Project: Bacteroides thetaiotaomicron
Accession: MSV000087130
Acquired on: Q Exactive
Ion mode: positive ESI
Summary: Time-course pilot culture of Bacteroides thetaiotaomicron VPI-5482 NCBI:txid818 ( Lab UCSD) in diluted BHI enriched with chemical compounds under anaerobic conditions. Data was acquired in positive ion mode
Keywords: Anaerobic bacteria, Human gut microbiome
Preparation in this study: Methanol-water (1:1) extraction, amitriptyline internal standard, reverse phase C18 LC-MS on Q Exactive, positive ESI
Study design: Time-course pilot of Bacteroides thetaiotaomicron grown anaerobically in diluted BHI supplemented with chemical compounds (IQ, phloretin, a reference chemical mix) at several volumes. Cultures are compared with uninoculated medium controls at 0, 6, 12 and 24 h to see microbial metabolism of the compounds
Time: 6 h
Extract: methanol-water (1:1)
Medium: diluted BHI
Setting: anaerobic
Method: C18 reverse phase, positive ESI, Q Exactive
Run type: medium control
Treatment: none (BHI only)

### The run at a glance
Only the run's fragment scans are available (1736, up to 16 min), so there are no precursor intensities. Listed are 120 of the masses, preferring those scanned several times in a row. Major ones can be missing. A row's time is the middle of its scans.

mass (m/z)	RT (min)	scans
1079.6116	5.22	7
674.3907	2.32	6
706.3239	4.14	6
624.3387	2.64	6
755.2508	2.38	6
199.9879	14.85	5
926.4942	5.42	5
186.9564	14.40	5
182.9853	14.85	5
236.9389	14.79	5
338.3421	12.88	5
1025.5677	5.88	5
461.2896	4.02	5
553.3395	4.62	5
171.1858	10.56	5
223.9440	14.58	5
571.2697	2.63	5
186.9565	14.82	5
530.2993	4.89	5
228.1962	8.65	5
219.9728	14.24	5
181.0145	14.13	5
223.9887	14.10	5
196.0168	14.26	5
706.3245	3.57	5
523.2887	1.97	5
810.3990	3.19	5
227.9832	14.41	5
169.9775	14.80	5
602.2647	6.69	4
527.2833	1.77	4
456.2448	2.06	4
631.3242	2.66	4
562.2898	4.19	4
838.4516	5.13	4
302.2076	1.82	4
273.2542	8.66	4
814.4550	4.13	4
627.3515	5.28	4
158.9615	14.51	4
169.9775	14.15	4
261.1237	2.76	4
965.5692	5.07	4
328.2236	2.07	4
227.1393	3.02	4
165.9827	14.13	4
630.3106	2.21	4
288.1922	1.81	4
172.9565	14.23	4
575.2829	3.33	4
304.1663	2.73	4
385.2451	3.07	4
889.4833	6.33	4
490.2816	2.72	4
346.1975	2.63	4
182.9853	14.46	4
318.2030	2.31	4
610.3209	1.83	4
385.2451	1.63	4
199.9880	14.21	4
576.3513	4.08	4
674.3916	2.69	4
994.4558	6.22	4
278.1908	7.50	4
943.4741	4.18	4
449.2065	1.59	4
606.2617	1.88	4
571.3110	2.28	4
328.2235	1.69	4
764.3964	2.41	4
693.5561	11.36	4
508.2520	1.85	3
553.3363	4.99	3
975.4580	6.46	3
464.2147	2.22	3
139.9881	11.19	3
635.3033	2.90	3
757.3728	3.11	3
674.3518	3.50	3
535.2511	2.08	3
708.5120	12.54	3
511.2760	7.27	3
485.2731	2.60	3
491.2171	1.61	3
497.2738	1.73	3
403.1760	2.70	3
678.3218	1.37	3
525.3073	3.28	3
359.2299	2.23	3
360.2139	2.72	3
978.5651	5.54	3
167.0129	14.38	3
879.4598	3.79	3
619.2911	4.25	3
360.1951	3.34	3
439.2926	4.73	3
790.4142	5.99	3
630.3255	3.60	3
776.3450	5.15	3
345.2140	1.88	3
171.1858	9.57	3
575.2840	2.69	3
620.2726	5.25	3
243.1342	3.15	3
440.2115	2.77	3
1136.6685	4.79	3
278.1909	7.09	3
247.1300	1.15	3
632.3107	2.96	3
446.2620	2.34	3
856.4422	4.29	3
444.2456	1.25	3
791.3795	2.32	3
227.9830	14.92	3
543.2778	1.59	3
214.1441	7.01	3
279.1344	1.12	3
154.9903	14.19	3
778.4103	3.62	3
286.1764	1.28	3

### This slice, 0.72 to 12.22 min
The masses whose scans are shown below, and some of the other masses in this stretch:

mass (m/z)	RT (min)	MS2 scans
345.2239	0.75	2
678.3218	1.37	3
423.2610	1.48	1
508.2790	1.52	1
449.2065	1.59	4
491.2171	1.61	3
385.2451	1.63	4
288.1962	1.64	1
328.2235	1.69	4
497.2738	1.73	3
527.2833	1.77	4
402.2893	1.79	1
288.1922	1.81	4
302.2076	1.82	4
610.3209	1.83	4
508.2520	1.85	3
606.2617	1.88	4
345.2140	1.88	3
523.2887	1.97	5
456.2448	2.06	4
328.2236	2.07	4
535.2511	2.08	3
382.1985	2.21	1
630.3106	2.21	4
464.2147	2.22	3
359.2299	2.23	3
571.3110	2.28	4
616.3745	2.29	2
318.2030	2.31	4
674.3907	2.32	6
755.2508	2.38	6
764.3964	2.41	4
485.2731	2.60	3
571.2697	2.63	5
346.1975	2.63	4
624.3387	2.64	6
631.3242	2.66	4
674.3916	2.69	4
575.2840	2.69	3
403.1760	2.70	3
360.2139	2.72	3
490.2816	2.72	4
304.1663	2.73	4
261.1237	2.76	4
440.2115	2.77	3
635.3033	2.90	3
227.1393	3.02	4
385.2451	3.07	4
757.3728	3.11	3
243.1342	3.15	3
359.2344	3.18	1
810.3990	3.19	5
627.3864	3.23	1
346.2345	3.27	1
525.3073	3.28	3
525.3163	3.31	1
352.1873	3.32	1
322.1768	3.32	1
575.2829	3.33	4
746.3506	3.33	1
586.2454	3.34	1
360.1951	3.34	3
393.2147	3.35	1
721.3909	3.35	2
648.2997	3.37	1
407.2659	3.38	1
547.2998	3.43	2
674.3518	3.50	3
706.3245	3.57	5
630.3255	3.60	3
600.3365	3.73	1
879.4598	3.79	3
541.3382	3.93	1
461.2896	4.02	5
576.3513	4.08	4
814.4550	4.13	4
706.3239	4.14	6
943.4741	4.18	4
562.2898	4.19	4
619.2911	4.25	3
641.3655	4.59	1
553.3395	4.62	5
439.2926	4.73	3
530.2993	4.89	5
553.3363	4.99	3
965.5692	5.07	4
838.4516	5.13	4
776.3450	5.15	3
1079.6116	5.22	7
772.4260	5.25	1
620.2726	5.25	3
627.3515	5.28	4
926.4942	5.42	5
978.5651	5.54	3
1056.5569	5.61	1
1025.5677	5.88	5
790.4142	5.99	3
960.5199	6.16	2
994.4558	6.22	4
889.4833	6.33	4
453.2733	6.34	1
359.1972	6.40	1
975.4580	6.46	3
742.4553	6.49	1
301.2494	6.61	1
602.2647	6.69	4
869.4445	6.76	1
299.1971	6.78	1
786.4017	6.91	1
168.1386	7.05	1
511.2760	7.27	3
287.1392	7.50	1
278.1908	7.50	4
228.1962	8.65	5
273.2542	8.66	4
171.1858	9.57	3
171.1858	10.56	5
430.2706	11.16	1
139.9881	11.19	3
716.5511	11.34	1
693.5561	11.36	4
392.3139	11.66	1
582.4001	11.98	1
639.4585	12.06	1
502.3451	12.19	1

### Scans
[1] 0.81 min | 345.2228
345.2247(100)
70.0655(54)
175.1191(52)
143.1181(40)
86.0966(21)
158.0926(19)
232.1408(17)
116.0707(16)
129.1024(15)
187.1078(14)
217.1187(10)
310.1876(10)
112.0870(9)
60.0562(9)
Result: Small ions: 158.0926 C6H12N3O2+, 143.1181 C7H15N2O+, 129.1024 C6H13N2O+, 116.0707 C5H10NO2+, 112.0870 C5H10N3+, 86.0966 C5H12N+, 70.0655 C4H8N+. No confident formula. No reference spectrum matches.

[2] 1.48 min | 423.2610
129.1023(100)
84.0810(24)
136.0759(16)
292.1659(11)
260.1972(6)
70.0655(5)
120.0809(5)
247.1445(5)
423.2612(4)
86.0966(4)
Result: [M+H]+ of C21H34N4O5; a weak lead is Lys-Leu-Tyr, CC(C)CC(NC(=O)C(N)CCCCN)C(=O)NC(Cc1ccc(O)cc1)C(=O)O or something close to it.
Ranked candidates for C21H34N4O5 [M+H]+:
Lys-Leu-Tyr, CC(C)CC(NC(=O)C(N)CCCCN)C(=O)NC(Cc1ccc(O)cc1)C(=O)O 24%
Lys-Ile-Tyr, CCC(C)C(NC(=O)C(N)CCCCN)C(=O)NC(Cc1ccc(O)cc1)C(=O)O 13%
Leu-Lys-Tyr, CC(C)CC(N)C(=O)NC(CCCCN)C(=O)NC(Cc1ccc(O)cc1)C(=O)O 11%
not listed 52%
Assigned peaks:
m/z 423.2612 C21H35N4O5+ (precursor)
m/z 292.1659 C15H22N3O3+ loss of C6H13NO2
m/z 260.1972 C12H26N3O3+ loss of C9H9NO2
m/z 247.1445 C14H19N2O2+ loss of C7H16N2O3
m/z 136.0759 C8H10NO+
m/z 129.1023 C6H13N2O+
m/z 120.0809 C8H10N+
m/z 84.0810 C5H10N+
m/z 70.0655 C4H8N+

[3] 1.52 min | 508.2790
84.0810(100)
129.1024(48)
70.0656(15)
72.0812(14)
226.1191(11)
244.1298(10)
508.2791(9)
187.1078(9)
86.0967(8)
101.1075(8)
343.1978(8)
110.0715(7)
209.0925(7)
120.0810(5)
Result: Small ions: 129.1024 C6H13N2O+, 120.0810 C8H10N+, 110.0715 C5H8N3+, 101.1075 C5H13N2+, 86.0967 C5H12N+, 84.0810 C5H10N+, 72.0812 C4H10N+, 70.0656 C4H8N+. No confident formula. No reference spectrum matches.

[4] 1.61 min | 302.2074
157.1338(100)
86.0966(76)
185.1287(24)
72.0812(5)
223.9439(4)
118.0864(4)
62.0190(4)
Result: [M+H]+ of C14H27N3O4; a weak lead is Ala-Ile-Val, CCC(C)C(NC(=O)C(C)N)C(=O)NC(C(=O)O)C(C)C or something close to it.
Assigned peaks:
m/z 185.1287 C9H17N2O2+ loss of C5H11NO2
m/z 157.1338 C8H17N2O+ loss of C6H11NO3
m/z 86.0966 C5H12N+
m/z 72.0812 C4H10N+

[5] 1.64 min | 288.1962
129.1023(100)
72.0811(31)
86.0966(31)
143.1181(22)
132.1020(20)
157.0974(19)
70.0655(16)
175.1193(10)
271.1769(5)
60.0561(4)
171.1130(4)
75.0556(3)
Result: Tentative composition C18H26NO2+. The call may need more than this one scan. Some main peaks are unassigned, so the spectrum may be mixed.

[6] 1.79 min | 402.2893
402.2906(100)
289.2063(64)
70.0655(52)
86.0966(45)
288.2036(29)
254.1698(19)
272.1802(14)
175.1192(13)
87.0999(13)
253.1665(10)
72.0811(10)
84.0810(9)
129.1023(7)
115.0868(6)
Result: Tentative composition C18H37N6O4+. The selected precursor is its M+1 isotope peak.

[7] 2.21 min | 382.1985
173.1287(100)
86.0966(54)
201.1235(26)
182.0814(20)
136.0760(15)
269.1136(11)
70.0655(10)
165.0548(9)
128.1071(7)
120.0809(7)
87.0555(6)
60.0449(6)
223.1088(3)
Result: [M+H]+ of C18H27N3O6; a weak lead is Ile-Ser-Tyr, CCC(C)C(N)C(=O)NC(CO)C(=O)NC(Cc1ccc(O)cc1)C(=O)O or something close to it. Class: Polypeptides.
Assigned peaks:
m/z 269.1136 C12H17N2O5+ loss of C6H11NO
m/z 201.1235 C9H17N2O3+ loss of C9H11NO3
m/z 182.0814 C9H12NO3+
m/z 173.1287 C8H17N2O2+
m/z 165.0548 C9H9O3+
m/z 136.0760 C8H10NO+
m/z 128.1071 C7H14NO+
m/z 120.0809 C8H10N+
m/z 87.0555 C3H7N2O+
m/z 86.0966 C5H12N+
m/z 70.0655 C4H8N+
m/z 60.0449 C2H6NO+

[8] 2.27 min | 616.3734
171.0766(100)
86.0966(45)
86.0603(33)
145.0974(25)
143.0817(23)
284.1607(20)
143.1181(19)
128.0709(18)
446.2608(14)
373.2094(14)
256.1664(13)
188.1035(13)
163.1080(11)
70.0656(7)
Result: Small ions: 171.0766 C7H11N2O3+, 163.1080 C6H15N2O3+, 145.0974 C6H13N2O2+, 143.1181 C7H15N2O+, 143.0817 C6H11N2O2+, 128.0709 C6H10NO2+, 86.0966 C5H12N+, 86.0603 C4H8NO+, 70.0656 C4H8N+. No confident formula. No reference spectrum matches.

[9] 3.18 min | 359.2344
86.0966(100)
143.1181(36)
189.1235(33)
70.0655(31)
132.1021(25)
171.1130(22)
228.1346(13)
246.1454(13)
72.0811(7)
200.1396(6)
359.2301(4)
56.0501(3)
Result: Small ions: 171.1130 C8H15N2O2+, 143.1181 C7H15N2O+, 132.1021 C6H14NO2+, 86.0966 C5H12N+, 72.0811 C4H10N+, 70.0655 C4H8N+. Ranked ion formulas (unconfirmed): C21H31N2O3+, score 0.13. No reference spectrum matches.

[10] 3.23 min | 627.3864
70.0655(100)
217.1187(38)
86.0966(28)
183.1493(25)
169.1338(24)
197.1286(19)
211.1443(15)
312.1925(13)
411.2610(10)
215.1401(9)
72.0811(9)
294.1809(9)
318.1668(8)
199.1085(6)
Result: Small ions: 169.1338 C9H17N2O+, 86.0966 C5H12N+, 72.0811 C4H10N+, 70.0655 C4H8N+. Ranked ion formulas (unconfirmed): C32H55N2O10+, score 0.20. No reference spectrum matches.

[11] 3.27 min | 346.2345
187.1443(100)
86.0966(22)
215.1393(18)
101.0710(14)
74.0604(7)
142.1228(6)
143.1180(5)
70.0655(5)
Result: Likely formula C16H31N3O5 ([M+H]+, ion C16H32N3O5+). Class: Polypeptides.
Ranked candidates for C16H31N3O5 [M+H]+:
Thr-Ile-Ile, CCC(C)C(NC(=O)C(NC(=O)C(N)C(C)O)C(C)CC)C(=O)O 13%
Thr-Ile-Leu, CCC(C)C(NC(=O)C(N)C(C)O)C(=O)NC(CC(C)C)C(=O)O 7%
Thr-Leu-Ile, CCC(C)C(NC(=O)C(CC(C)C)NC(=O)C(N)C(C)O)C(=O)O 5%
not listed 75%
Assigned peaks:
m/z 215.1393 C10H19N2O3+ loss of C6H13NO2
m/z 187.1443 C9H19N2O2+ loss of C7H13NO3
m/z 143.1180 C7H15N2O+
m/z 142.1228 C8H16NO+
m/z 101.0710 C4H9N2O+
m/z 86.0966 C5H12N+
m/z 74.0604 C3H8NO+
m/z 70.0655 C4H8N+

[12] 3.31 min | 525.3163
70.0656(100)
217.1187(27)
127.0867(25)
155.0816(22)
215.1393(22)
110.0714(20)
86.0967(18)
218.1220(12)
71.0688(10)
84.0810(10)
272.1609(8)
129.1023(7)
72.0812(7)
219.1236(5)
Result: Small ions: 155.0816 C7H11N2O2+, 129.1023 C6H13N2O+, 127.0867 C6H11N2O+, 110.0714 C5H8N3+, 86.0967 C5H12N+, 84.0810 C5H10N+, 72.0812 C4H10N+, 70.0656 C4H8N+. No confident formula. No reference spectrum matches.

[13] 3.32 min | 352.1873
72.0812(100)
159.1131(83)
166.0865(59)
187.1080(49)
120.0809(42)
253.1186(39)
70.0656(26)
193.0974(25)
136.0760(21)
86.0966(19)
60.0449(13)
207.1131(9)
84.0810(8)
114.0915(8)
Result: [M+H]+ of C17H25N3O5; a weak lead is Val-Ser-Phe, CC(C)C(N)C(=O)NC(CO)C(=O)NC(Cc1ccccc1)C(=O)O or something close to it. Class: Polypeptides.
Assigned peaks:
m/z 253.1186 C12H17N2O4+ loss of C5H9NO
m/z 207.1131 C11H15N2O2+ loss of C6H11NO3
m/z 193.0974 C10H13N2O2+ loss of C7H13NO3
m/z 187.1080 C8H15N2O3+ loss of C9H11NO2
m/z 166.0865 C9H12NO2+ loss of C8H14N2O3
m/z 159.1131 C7H15N2O2+ loss of C10H11NO3
m/z 136.0760 C8H10NO+
m/z 120.0809 C8H10N+
m/z 114.0915 C6H12NO+
m/z 86.0966 C5H12N+
m/z 84.0810 C5H10N+
m/z 72.0812 C4H10N+
m/z 70.0656 C4H8N+
m/z 60.0449 C2H6NO+

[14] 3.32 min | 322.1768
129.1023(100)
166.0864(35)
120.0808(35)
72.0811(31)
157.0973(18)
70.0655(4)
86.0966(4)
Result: [M+H]+ of C16H23N3O4; a weak lead is Val-Gly-Phe, CC(C)C(N)C(=O)NCC(=O)NC(Cc1ccccc1)C(=O)O or something close to it. Class: Polypeptides.
Assigned peaks:
m/z 166.0864 C9H12NO2+ loss of C7H12N2O2
m/z 157.0973 C7H13N2O2+ loss of C9H11NO2
m/z 129.1023 C6H13N2O+ loss of C10H11NO3
m/z 120.0808 C8H10N+
m/z 72.0811 C4H10N+

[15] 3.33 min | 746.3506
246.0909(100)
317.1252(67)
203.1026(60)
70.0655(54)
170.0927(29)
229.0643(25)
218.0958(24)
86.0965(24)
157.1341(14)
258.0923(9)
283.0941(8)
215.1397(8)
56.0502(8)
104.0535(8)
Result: Likely formula C30H51N9O11S ([M+H]+, ion C30H52N9O11S+).
Ranked candidates for C30H51N9O11S [M+H]+:
CSCCC(NC(=O)C(N)CC(N)=O)C(=O)NC(C)C(=O)NC(CC(C)C)C(=O)NC(CC(N)=O)C(=O)N1CCCC1C(=O)NC(CO)C(=O)O (in silico) 13%
not listed 87%
Assigned peaks:
m/z 215.1397 C10H19N2O3+
m/z 203.1026 C8H15N2O4+
m/z 170.0927 C7H12N3O2+
m/z 157.1341 C8H17N2O+
m/z 104.0535 C4H10NS+
m/z 86.0965 C5H12N+
m/z 70.0655 C4H8N+
m/z 56.0502 C3H6N+

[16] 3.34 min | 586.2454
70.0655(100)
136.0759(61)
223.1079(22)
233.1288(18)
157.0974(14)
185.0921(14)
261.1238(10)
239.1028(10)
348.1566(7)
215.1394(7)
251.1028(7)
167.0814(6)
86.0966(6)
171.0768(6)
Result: Small ions: 171.0768 C7H11N2O3+, 167.0814 C8H11N2O2+, 157.0974 C7H13N2O2+, 136.0759 C8H10NO+, 86.0966 C5H12N+, 70.0655 C4H8N+. Ranked ion formulas (unconfirmed): C22H40N3O15+, score 0.46. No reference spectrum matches.

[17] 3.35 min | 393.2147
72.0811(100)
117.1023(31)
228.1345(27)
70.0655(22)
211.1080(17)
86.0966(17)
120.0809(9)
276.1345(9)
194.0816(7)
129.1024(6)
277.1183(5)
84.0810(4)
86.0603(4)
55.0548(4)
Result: Likely Val-Gln-Phe, CC(C)C(N)C(=O)NC(CCC(N)=O)C(=O)NC(Cc1ccccc1)C(=O)O or a close isomer (C19H28N4O5, [M+H]+).
Assigned peaks:
m/z 277.1183 C14H17N2O4+ loss of C5H12N2O
m/z 276.1345 C14H18N3O3+ loss of C5H11NO2
m/z 228.1345 C10H18N3O3+ loss of C9H11NO2
m/z 211.1080 C10H15N2O3+ loss of C9H14N2O2
m/z 194.0816 C10H12NO3+ loss of C9H17N3O2
m/z 129.1024 C6H13N2O+
m/z 120.0809 C8H10N+
m/z 117.1023 C5H13N2O+
m/z 86.0966 C5H12N+
m/z 86.0603 C4H8NO+
m/z 84.0810 C5H10N+
m/z 72.0811 C4H10N+
m/z 70.0655 C4H8N+
m/z 55.0548 C4H7+

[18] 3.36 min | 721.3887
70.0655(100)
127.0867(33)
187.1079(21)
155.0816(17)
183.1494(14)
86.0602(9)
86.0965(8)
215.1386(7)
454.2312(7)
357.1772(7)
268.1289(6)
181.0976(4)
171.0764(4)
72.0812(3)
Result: Tentative composition C33H53N8O10+.
Assigned peaks:
m/z 454.2312 C20H32N5O7+
m/z 268.1289 C12H18N3O4+
m/z 215.1386 C10H19N2O3+
m/z 187.1079 C8H15N2O3+
m/z 183.1494 C10H19N2O+
m/z 155.0816 C7H11N2O2+
m/z 127.0867 C6H11N2O+
m/z 86.0965 C5H12N+
m/z 86.0602 C4H8NO+
m/z 70.0655 C4H8N+

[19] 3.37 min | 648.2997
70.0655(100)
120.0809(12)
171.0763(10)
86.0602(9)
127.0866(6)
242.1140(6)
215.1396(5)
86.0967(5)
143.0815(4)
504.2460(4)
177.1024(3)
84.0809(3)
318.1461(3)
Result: Small ions: 171.0763 C7H11N2O3+, 127.0866 C6H11N2O+, 120.0809 C8H10N+, 86.0967 C5H12N+, 86.0602 C4H8NO+, 70.0655 C4H8N+. No confident formula. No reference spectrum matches.

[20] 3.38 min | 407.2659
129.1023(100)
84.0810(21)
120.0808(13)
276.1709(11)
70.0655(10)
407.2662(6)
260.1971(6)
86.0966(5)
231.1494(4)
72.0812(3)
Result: [M+H]+ of C21H34N4O4; a weak lead is Lys-Phe-Leu, CC(C)CC(NC(=O)C(Cc1ccccc1)NC(=O)C(N)CCCCN)C(=O)O or something close to it. Class: Polypeptides.
Assigned peaks:
m/z 407.2662 C21H35N4O4+ (precursor)
m/z 276.1709 C15H22N3O2+ loss of C6H13NO2
m/z 260.1971 C12H26N3O3+ loss of C9H9NO
m/z 129.1023 C6H13N2O+
m/z 120.0808 C8H10N+
m/z 86.0966 C5H12N+
m/z 84.0810 C5H10N+
m/z 70.0655 C4H8N+

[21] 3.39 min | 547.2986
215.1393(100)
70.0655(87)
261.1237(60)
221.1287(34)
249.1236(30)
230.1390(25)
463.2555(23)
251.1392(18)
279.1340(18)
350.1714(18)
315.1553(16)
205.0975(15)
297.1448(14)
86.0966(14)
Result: Small ions: 86.0966 C5H12N+, 70.0655 C4H8N+. Ranked ion formulas (unconfirmed): C24H43N4O10+, score 0.30. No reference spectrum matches.

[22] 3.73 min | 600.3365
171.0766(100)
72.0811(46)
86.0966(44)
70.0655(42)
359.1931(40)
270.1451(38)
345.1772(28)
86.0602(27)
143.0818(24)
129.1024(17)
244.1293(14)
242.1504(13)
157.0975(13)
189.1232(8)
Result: Likely formula C26H45N7O9 ([M+H]+, ion C26H46N7O9+).
Assigned peaks:
m/z 359.1931 C15H27N4O6+
m/z 345.1772 C14H25N4O6+
m/z 270.1451 C12H20N3O4+
m/z 244.1293 C10H18N3O4+
m/z 242.1504 C11H20N3O3+
m/z 189.1232 C8H17N2O3+
m/z 171.0766 C7H11N2O3+
m/z 157.0975 C7H13N2O2+
m/z 143.0818 C6H11N2O2+
m/z 129.1024 C6H13N2O+
m/z 86.0966 C5H12N+
m/z 86.0602 C4H8NO+
m/z 72.0811 C4H10N+
m/z 70.0655 C4H8N+

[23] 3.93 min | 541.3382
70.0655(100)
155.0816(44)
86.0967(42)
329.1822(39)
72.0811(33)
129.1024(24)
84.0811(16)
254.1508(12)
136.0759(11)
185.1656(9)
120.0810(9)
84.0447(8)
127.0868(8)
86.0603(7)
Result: Likely formula C25H44N6O7 ([M+H]+, ion C25H45N6O7+). Class: Polypeptides.
Assigned peaks:
m/z 329.1822 C14H25N4O5+
m/z 254.1508 C12H20N3O3+
m/z 185.1656 C10H21N2O+
m/z 155.0816 C7H11N2O2+
m/z 136.0759 C8H10NO+
m/z 129.1024 C6H13N2O+
m/z 127.0868 C6H11N2O+
m/z 120.0810 C8H10N+
m/z 86.0967 C5H12N+
m/z 86.0603 C4H8NO+
m/z 84.0811 C5H10N+
m/z 84.0447 C4H6NO+
m/z 72.0811 C4H10N+
m/z 70.0655 C4H8N+

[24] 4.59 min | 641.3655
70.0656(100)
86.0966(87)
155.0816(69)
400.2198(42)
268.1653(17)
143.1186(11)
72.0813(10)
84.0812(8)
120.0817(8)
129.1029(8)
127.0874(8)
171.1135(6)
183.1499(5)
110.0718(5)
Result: Small ions: 171.1135 C8H15N2O2+, 155.0816 C7H11N2O2+, 143.1186 C7H15N2O+, 129.1029 C6H13N2O+, 110.0718 C5H8N3+, 86.0966 C5H12N+, 84.0812 C5H10N+, 72.0813 C4H10N+, 70.0656 C4H8N+. No confident formula. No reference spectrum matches.

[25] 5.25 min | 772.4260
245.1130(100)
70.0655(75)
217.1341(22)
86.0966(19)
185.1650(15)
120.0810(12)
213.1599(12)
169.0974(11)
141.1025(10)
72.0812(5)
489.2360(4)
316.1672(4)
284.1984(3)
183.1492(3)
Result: Likely formula C38H57N7O10 ([M+H]+, ion C38H58N7O10+). Class: Polypeptides.
Ranked candidates for C38H57N7O10 [M+H]+:
CC(C)CC(N)C(=O)NC(C(=O)NC(C)C(=O)N1CCCC1C(=O)NC(Cc1ccccc1)C(=O)N1CCCC1C(=O)NC(CCC(=O)O)C(=O)O)C(C)C (in silico) 13%
not listed 87%
Assigned peaks:
m/z 245.1130 C10H17N2O5+
m/z 217.1341 C13H17N2O+
m/z 213.1599 C11H21N2O2+
m/z 185.1650 C10H21N2O+
m/z 169.0974 C8H13N2O2+
m/z 141.1025 C7H13N2O+
m/z 120.0810 C8H10N+
m/z 86.0966 C5H12N+
m/z 72.0812 C4H10N+
m/z 70.0655 C4H8N+

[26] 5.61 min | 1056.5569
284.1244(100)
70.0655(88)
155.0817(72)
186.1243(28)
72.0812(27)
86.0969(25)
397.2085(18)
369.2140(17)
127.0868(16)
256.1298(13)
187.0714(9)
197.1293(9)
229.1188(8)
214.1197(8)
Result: Tentative composition C46H78N11O17+.
Assigned peaks:
m/z 284.1244 C12H18N3O5+
m/z 256.1298 C11H18N3O4+
m/z 229.1188 C10H17N2O4+
m/z 214.1197 C9H16N3O3+
m/z 197.1293 C10H17N2O2+
m/z 187.0714 C7H11N2O4+
m/z 186.1243 C8H16N3O2+
m/z 155.0817 C7H11N2O2+
m/z 127.0868 C6H11N2O+
m/z 86.0969 C5H12N+
m/z 72.0812 C4H10N+
m/z 70.0655 C4H8N+

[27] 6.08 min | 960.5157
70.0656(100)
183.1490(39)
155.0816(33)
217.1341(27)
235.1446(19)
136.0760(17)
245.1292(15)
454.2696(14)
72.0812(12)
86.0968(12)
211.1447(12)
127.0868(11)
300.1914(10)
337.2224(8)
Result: Likely formula C49H69N9O11 ([M+H]+, ion C49H70N9O11+). Class: Carboxylic acids and derivatives.
Assigned peaks:
m/z 337.2224 C16H33O7+
m/z 300.1914 C14H26N3O4+
m/z 245.1292 C14H17N2O2+
m/z 235.1446 C13H19N2O2+
m/z 217.1341 C13H17N2O+
m/z 211.1447 C11H19N2O2+
m/z 183.1490 C10H19N2O+
m/z 155.0816 C7H11N2O2+
m/z 136.0760 C8H10NO+
m/z 127.0868 C6H11N2O+
m/z 86.0968 C5H12N+
m/z 72.0812 C4H10N+
m/z 70.0656 C4H8N+

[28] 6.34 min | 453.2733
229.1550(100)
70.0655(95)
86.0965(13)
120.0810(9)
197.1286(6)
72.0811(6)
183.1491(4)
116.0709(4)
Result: Ion formula C22H37N4O6+; adduct and structure open.
Assigned peaks:
m/z 229.1550 C11H21N2O3+
m/z 197.1286 C10H17N2O2+
m/z 183.1491 C10H19N2O+
m/z 120.0810 C8H10N+
m/z 86.0965 C5H12N+
m/z 72.0811 C4H10N+
m/z 70.0655 C4H8N+

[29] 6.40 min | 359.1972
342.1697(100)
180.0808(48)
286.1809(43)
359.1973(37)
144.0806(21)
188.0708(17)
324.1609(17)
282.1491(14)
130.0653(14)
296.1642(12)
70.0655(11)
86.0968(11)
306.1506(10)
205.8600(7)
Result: Tentative composition C20H27N2O4+.
Assigned peaks:
m/z 359.1973 C20H27N2O4+ (precursor)
m/z 342.1697 C20H24NO4+ loss of NH3
m/z 324.1609 C20H22NO3+ loss of H2O + NH3
m/z 296.1642 C19H22NO2+ loss of CH5NO2
m/z 286.1809 C18H24NO2+ loss of C2H3NO2
m/z 282.1491 C18H20NO2+ loss of C2H7NO2
m/z 188.0708 C11H10NO2+ loss of C9H17NO2
m/z 180.0808 C13H10N+ loss of C7H17NO4
m/z 144.0806 C10H10N+
m/z 130.0653 C9H8N+
m/z 86.0968 C5H12N+
m/z 70.0655 C4H8N+

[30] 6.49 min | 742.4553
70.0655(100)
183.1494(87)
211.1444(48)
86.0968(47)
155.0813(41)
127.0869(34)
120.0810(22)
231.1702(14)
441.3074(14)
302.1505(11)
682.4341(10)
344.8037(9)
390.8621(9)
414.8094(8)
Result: Likely formula C38H59N7O8 ([M+H]+, ion C38H60N7O8+).
Ranked candidates for C38H59N7O8 [M+H]+:
CCC(C)C(NC(=O)C(NC(=O)C1CCCN1C(=O)C(Cc1ccccc1)NC(=O)C1CCCN1C(=O)CN)C(C)CC)C(=O)NC(C(=O)O)C(C)C 48%
CCC(C)C(NC(=O)C1CCCN1C(=O)C(Cc1ccccc1)NC(=O)C1CCCN1C(=O)CN)C(=O)NC(CC(C)C)C(=O)NC(C(=O)O)C(C)C 12%
not listed 40%
Assigned peaks:
m/z 441.3074 C22H41N4O5+
m/z 302.1505 C16H20N3O3+
m/z 231.1702 C11H23N2O3+
m/z 211.1444 C11H19N2O2+
m/z 183.1494 C10H19N2O+
m/z 155.0813 C7H11N2O2+
m/z 127.0869 C6H11N2O+
m/z 120.0810 C8H10N+
m/z 86.0968 C5H12N+
m/z 70.0655 C4H8N+

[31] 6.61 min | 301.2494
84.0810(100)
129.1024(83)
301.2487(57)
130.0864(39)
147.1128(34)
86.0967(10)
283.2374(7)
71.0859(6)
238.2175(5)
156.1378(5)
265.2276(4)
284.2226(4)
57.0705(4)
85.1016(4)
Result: Level 2: Lys-C10:0 | C16H32N2O3 | [M+H]+ | CCCCCCCCCC(=O)NC(CCCCN)C(=O)O Ambiguous: C10:0 N-Acyl Lysine (CCCCCCCCCC(=O)NCCCCC(N)C(=O)O) fits too.
Assigned peaks:
m/z 301.2487 C16H33N2O3+ (precursor)
m/z 284.2226 C16H30NO3+ loss of NH3
m/z 283.2374 C16H31N2O2+ loss of H2O
m/z 265.2276 C16H29N2O+ loss of 2 H2O
m/z 238.2175 C15H28NO+ loss of CH5NO2
m/z 147.1128 C6H15N2O2+ loss of C10H18O
m/z 130.0864 C6H12NO2+ loss of C10H21NO
m/z 129.1024 C6H13N2O+ loss of C10H20O2
m/z 85.1016 C6H13+
m/z 84.0810 C5H10N+
m/z 71.0859 C5H11+
m/z 57.0705 C4H9+

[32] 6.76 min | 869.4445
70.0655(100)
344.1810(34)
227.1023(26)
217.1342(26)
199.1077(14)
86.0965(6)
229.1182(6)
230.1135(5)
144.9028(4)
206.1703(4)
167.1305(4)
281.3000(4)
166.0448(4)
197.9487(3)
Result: Tentative composition C42H61N8O12+.
Assigned peaks:
m/z 230.1135 C9H16N3O4+
m/z 229.1182 C10H17N2O4+
m/z 227.1023 C10H15N2O4+
m/z 217.1342 C13H17N2O+
m/z 199.1077 C9H15N2O3+
m/z 86.0965 C5H12N+
m/z 70.0655 C4H8N+

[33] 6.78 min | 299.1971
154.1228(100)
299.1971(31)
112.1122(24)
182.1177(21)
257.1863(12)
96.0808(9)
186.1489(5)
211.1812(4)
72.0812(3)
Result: Likely formula C15H26N2O4 ([M+H]+, ion C15H27N2O4+). Class: Carboxylic acids and derivatives.
Assigned peaks:
m/z 299.1971 C15H27N2O4+ (precursor)
m/z 257.1863 C13H25N2O3+ loss of C2H2O
m/z 211.1812 C12H23N2O+ loss of C3H4O3
m/z 186.1489 C10H20NO2+ loss of C5H7NO2
m/z 182.1177 C10H16NO2+ loss of C5H11NO2
m/z 154.1228 C9H16NO+ loss of C6H11NO3
m/z 112.1122 C7H14N+ loss of C8H13NO4
m/z 96.0808 C6H10N+

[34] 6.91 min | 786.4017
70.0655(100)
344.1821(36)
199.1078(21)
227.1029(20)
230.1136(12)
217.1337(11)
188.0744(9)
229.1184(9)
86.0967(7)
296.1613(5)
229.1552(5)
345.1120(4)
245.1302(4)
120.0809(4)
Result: Ion formula C38H56N7O11+; adduct and structure open.
Assigned peaks:
m/z 345.1120 C22H17O4+
m/z 230.1136 C9H16N3O4+
m/z 229.1552 C11H21N2O3+
m/z 229.1184 C10H17N2O4+
m/z 227.1029 C10H15N2O4+
m/z 217.1337 C13H17N2O+
m/z 199.1078 C9H15N2O3+
m/z 120.0809 C8H10N+
m/z 86.0967 C5H12N+
m/z 70.0655 C4H8N+

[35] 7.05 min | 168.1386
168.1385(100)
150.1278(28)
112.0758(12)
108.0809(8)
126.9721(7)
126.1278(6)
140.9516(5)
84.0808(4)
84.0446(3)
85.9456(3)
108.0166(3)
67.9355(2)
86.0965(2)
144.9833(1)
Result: Ion formula C10H18NO+; adduct and structure open.
Assigned peaks:
m/z 168.1385 C10H18NO+ (precursor)
m/z 150.1278 C10H16N+ loss of H2O
m/z 126.1278 C8H16N+ loss of C2H2O
m/z 112.0758 C6H10NO+ loss of C4H8
m/z 108.0809 C7H10N+ loss of C3H8O
m/z 86.0965 C5H12N+ loss of C5H6O
m/z 84.0808 C5H10N+ loss of C5H8O
m/z 84.0446 C4H6NO+ loss of C6H12

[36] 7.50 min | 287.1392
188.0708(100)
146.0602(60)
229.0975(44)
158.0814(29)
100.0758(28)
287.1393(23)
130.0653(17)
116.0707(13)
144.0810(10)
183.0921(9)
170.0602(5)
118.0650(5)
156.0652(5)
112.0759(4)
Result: Ion formula C16H19N2O3+; adduct and structure open.
Assigned peaks:
m/z 287.1393 C16H19N2O3+ (precursor)
m/z 229.0975 C13H13N2O2+ loss of C3H6O
m/z 188.0708 C11H10NO2+ loss of C5H9NO
m/z 183.0921 C12H11N2+ loss of C4H8O3
m/z 170.0602 C11H8NO+ loss of C5H11NO2
m/z 158.0814 C7H12NO3+ loss of C9H7N
m/z 156.0652 C7H10NO3+ loss of C9H9N
m/z 146.0602 C9H8NO+ loss of C7H11NO2
m/z 144.0810 C10H10N+ loss of C6H9NO3
m/z 130.0653 C9H8N+ loss of C7H11NO3
m/z 118.0650 C8H8N+ loss of C8H11NO3
m/z 116.0707 C5H10NO2+ loss of C11H9NO
m/z 112.0759 C6H10NO+ loss of C10H9NO2
m/z 100.0758 C5H10NO+ loss of C11H9NO2

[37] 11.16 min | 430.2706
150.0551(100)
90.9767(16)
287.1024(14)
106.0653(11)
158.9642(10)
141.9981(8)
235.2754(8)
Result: Small ions: 106.0653 C7H8N+. Ranked ion formulas (unconfirmed): C24H36N3O4+, score 0.22. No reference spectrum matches.

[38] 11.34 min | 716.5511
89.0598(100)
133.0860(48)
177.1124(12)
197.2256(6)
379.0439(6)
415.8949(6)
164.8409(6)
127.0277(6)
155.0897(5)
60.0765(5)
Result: Likely formula C36H74O12 ([M+NH4]+, ion C36H78NO12+). Class: Organooxygen compounds.
Ranked candidates for C36H74O12 [M+NH4]+:
CCCCCCCCCCCCCCOCCOCCOCCOCCOCCOCCOCCOCCOCCOCCOCCO 46%
not listed 54%
Assigned peaks:
m/z 197.2256 C14H29+
m/z 177.1124 C8H17O4+
m/z 133.0860 C6H13O3+
m/z 89.0598 C4H9O2+

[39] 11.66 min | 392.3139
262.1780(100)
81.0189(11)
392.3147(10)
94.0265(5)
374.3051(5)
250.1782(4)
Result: Ranked ion formulas (unconfirmed): C22H43NNaO3+, score 0.09. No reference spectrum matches.

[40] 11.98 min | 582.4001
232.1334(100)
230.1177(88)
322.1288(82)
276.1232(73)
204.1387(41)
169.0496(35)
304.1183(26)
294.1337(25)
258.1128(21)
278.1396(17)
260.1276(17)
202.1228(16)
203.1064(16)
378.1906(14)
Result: No confident formula. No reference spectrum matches.

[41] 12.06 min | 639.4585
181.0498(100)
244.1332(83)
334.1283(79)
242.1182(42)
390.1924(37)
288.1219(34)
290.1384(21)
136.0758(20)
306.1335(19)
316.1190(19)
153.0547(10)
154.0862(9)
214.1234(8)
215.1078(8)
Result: Small ions: 154.0862 C8H12NO2+, 153.0547 C8H9O3+, 136.0758 C8H10NO+. No confident formula. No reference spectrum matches.

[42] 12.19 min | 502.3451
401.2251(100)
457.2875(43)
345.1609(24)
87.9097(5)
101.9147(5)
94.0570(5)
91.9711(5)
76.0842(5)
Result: Losses from the precursor: C2H7N to 457.2875. Ranked ion formulas (unconfirmed): C30H49NO3P+, score 0.14. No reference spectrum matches.

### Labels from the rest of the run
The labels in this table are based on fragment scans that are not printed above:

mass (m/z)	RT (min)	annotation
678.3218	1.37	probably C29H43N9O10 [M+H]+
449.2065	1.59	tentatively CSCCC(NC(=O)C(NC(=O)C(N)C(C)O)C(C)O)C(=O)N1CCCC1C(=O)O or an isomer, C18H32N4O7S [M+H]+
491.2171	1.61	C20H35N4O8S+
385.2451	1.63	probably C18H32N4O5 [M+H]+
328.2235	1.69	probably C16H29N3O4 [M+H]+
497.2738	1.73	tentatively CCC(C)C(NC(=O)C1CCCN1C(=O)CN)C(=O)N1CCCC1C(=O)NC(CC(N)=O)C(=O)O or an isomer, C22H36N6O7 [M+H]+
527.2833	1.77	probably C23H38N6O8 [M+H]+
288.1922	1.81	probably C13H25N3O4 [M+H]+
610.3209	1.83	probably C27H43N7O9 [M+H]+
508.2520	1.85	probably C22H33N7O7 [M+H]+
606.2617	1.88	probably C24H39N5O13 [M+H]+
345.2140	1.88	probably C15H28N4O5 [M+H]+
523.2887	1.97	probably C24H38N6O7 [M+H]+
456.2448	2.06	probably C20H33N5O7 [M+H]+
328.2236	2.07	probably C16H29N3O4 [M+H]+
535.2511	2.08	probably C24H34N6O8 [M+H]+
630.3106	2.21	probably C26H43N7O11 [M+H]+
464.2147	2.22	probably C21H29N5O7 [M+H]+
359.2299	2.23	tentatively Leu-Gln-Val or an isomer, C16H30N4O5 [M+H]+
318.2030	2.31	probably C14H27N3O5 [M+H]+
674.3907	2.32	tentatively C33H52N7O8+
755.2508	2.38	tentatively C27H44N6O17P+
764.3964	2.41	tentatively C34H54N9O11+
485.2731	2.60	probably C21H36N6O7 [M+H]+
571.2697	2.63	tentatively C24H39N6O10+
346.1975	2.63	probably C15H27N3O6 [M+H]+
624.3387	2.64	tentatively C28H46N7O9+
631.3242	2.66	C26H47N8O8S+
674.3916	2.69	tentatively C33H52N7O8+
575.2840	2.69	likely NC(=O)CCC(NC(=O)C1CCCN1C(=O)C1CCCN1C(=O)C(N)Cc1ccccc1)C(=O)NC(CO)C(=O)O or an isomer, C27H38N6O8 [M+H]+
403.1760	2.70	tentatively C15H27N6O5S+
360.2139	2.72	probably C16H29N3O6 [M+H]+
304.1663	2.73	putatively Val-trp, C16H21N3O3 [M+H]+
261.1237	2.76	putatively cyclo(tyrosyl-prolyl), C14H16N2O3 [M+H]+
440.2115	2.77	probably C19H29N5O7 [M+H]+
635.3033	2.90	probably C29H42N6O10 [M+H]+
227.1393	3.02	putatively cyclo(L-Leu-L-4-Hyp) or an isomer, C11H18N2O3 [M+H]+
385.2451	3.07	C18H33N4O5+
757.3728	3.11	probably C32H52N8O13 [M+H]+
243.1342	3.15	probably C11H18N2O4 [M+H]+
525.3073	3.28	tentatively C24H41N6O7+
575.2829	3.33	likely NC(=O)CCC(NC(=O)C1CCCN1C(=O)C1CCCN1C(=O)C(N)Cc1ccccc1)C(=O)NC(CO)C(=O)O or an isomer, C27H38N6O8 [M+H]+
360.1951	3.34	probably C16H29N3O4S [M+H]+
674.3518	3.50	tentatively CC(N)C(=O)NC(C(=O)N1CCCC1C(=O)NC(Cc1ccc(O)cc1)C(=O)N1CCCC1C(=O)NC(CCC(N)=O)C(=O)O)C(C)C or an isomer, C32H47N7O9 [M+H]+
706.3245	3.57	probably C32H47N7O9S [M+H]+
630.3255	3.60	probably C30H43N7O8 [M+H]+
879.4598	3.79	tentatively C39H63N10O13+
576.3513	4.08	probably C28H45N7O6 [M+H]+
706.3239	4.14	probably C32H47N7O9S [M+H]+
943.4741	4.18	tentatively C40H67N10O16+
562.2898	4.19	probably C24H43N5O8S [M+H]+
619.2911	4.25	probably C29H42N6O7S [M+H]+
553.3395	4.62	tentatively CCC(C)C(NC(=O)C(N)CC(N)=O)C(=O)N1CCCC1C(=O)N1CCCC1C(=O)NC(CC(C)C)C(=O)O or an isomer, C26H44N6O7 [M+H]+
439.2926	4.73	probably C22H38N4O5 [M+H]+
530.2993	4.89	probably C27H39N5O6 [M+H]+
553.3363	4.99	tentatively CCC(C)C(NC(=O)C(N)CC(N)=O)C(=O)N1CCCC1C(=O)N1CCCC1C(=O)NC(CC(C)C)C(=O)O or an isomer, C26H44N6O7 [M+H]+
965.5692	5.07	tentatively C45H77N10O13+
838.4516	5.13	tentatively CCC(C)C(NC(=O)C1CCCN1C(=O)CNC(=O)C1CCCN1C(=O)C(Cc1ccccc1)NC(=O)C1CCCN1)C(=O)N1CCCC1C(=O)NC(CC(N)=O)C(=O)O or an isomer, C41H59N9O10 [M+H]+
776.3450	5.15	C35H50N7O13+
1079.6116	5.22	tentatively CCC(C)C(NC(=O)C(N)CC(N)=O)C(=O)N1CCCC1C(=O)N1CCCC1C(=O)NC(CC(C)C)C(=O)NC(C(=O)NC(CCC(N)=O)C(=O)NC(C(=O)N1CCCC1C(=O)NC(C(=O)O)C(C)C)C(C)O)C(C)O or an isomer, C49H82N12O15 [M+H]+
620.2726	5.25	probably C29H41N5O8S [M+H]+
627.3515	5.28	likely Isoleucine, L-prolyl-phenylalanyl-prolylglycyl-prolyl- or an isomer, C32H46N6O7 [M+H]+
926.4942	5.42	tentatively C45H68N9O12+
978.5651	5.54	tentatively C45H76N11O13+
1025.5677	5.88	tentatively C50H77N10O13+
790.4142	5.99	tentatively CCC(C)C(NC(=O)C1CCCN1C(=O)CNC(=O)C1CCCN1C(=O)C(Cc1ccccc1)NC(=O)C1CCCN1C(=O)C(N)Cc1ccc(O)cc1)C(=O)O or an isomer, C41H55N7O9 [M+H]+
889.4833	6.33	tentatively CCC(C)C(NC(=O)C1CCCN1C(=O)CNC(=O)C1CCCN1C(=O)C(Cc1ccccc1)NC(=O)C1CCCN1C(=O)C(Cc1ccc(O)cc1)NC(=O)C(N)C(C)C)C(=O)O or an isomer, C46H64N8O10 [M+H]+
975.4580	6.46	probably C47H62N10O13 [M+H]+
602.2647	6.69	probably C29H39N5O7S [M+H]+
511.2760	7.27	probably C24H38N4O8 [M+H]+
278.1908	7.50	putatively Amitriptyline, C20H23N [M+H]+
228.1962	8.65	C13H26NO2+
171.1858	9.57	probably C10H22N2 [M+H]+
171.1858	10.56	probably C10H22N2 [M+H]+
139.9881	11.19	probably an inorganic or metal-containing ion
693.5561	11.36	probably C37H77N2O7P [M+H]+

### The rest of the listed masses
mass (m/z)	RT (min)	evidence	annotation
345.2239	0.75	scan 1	unknown
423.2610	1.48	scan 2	tentatively Lys-Leu-Tyr or an isomer, C21H34N4O5 [M+H]+
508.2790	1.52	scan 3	unknown
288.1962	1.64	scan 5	tentatively C18H26NO2+ (the spectrum may be mixed)
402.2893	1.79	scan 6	perhaps an isotope peak of C18H37N6O4+
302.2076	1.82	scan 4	tentatively Ala-Ile-Val or an isomer, C14H27N3O4 [M+H]+
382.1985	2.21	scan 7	tentatively Ile-Ser-Tyr or an isomer, C18H27N3O6 [M+H]+
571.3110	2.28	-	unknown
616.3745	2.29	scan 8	unknown
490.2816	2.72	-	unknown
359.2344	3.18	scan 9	unknown
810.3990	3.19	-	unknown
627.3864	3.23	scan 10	unknown
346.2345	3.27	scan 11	probably C16H31N3O5 [M+H]+
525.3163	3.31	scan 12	unknown
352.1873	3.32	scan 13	tentatively Val-Ser-Phe or an isomer, C17H25N3O5 [M+H]+
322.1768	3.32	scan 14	tentatively Val-Gly-Phe or an isomer, C16H23N3O4 [M+H]+
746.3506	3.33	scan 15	probably C30H51N9O11S [M+H]+
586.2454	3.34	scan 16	unknown
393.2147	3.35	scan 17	likely Val-Gln-Phe or an isomer, C19H28N4O5 [M+H]+
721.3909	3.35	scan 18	tentatively C33H53N8O10+
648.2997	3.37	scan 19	unknown
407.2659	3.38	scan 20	tentatively Lys-Phe-Leu or an isomer, C21H34N4O4 [M+H]+
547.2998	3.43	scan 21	unknown
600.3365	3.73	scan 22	probably C26H45N7O9 [M+H]+
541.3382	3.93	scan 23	probably C25H44N6O7 [M+H]+
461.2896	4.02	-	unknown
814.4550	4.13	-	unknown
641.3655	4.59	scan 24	unknown
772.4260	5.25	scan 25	probably C38H57N7O10 [M+H]+
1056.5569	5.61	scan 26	tentatively C46H78N11O17+
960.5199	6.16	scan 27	probably C49H69N9O11 [M+H]+
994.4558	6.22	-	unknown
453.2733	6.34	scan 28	C22H37N4O6+
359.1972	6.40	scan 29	tentatively C20H27N2O4+
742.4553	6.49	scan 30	probably C38H59N7O8 [M+H]+
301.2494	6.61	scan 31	putatively Lys-C10:0 or an isomer, C16H32N2O3 [M+H]+
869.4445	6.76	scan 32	tentatively C42H61N8O12+
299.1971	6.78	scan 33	probably C15H26N2O4 [M+H]+
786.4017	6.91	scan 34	C38H56N7O11+
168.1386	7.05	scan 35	C10H18NO+
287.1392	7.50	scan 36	C16H19N2O3+
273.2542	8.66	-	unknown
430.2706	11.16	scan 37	unknown
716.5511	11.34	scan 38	probably C36H74O12 [M+NH4]+, in a PEG-type series, so probably a contaminant
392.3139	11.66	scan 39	unknown
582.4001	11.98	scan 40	unknown
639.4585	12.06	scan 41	unknown
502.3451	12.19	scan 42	unknown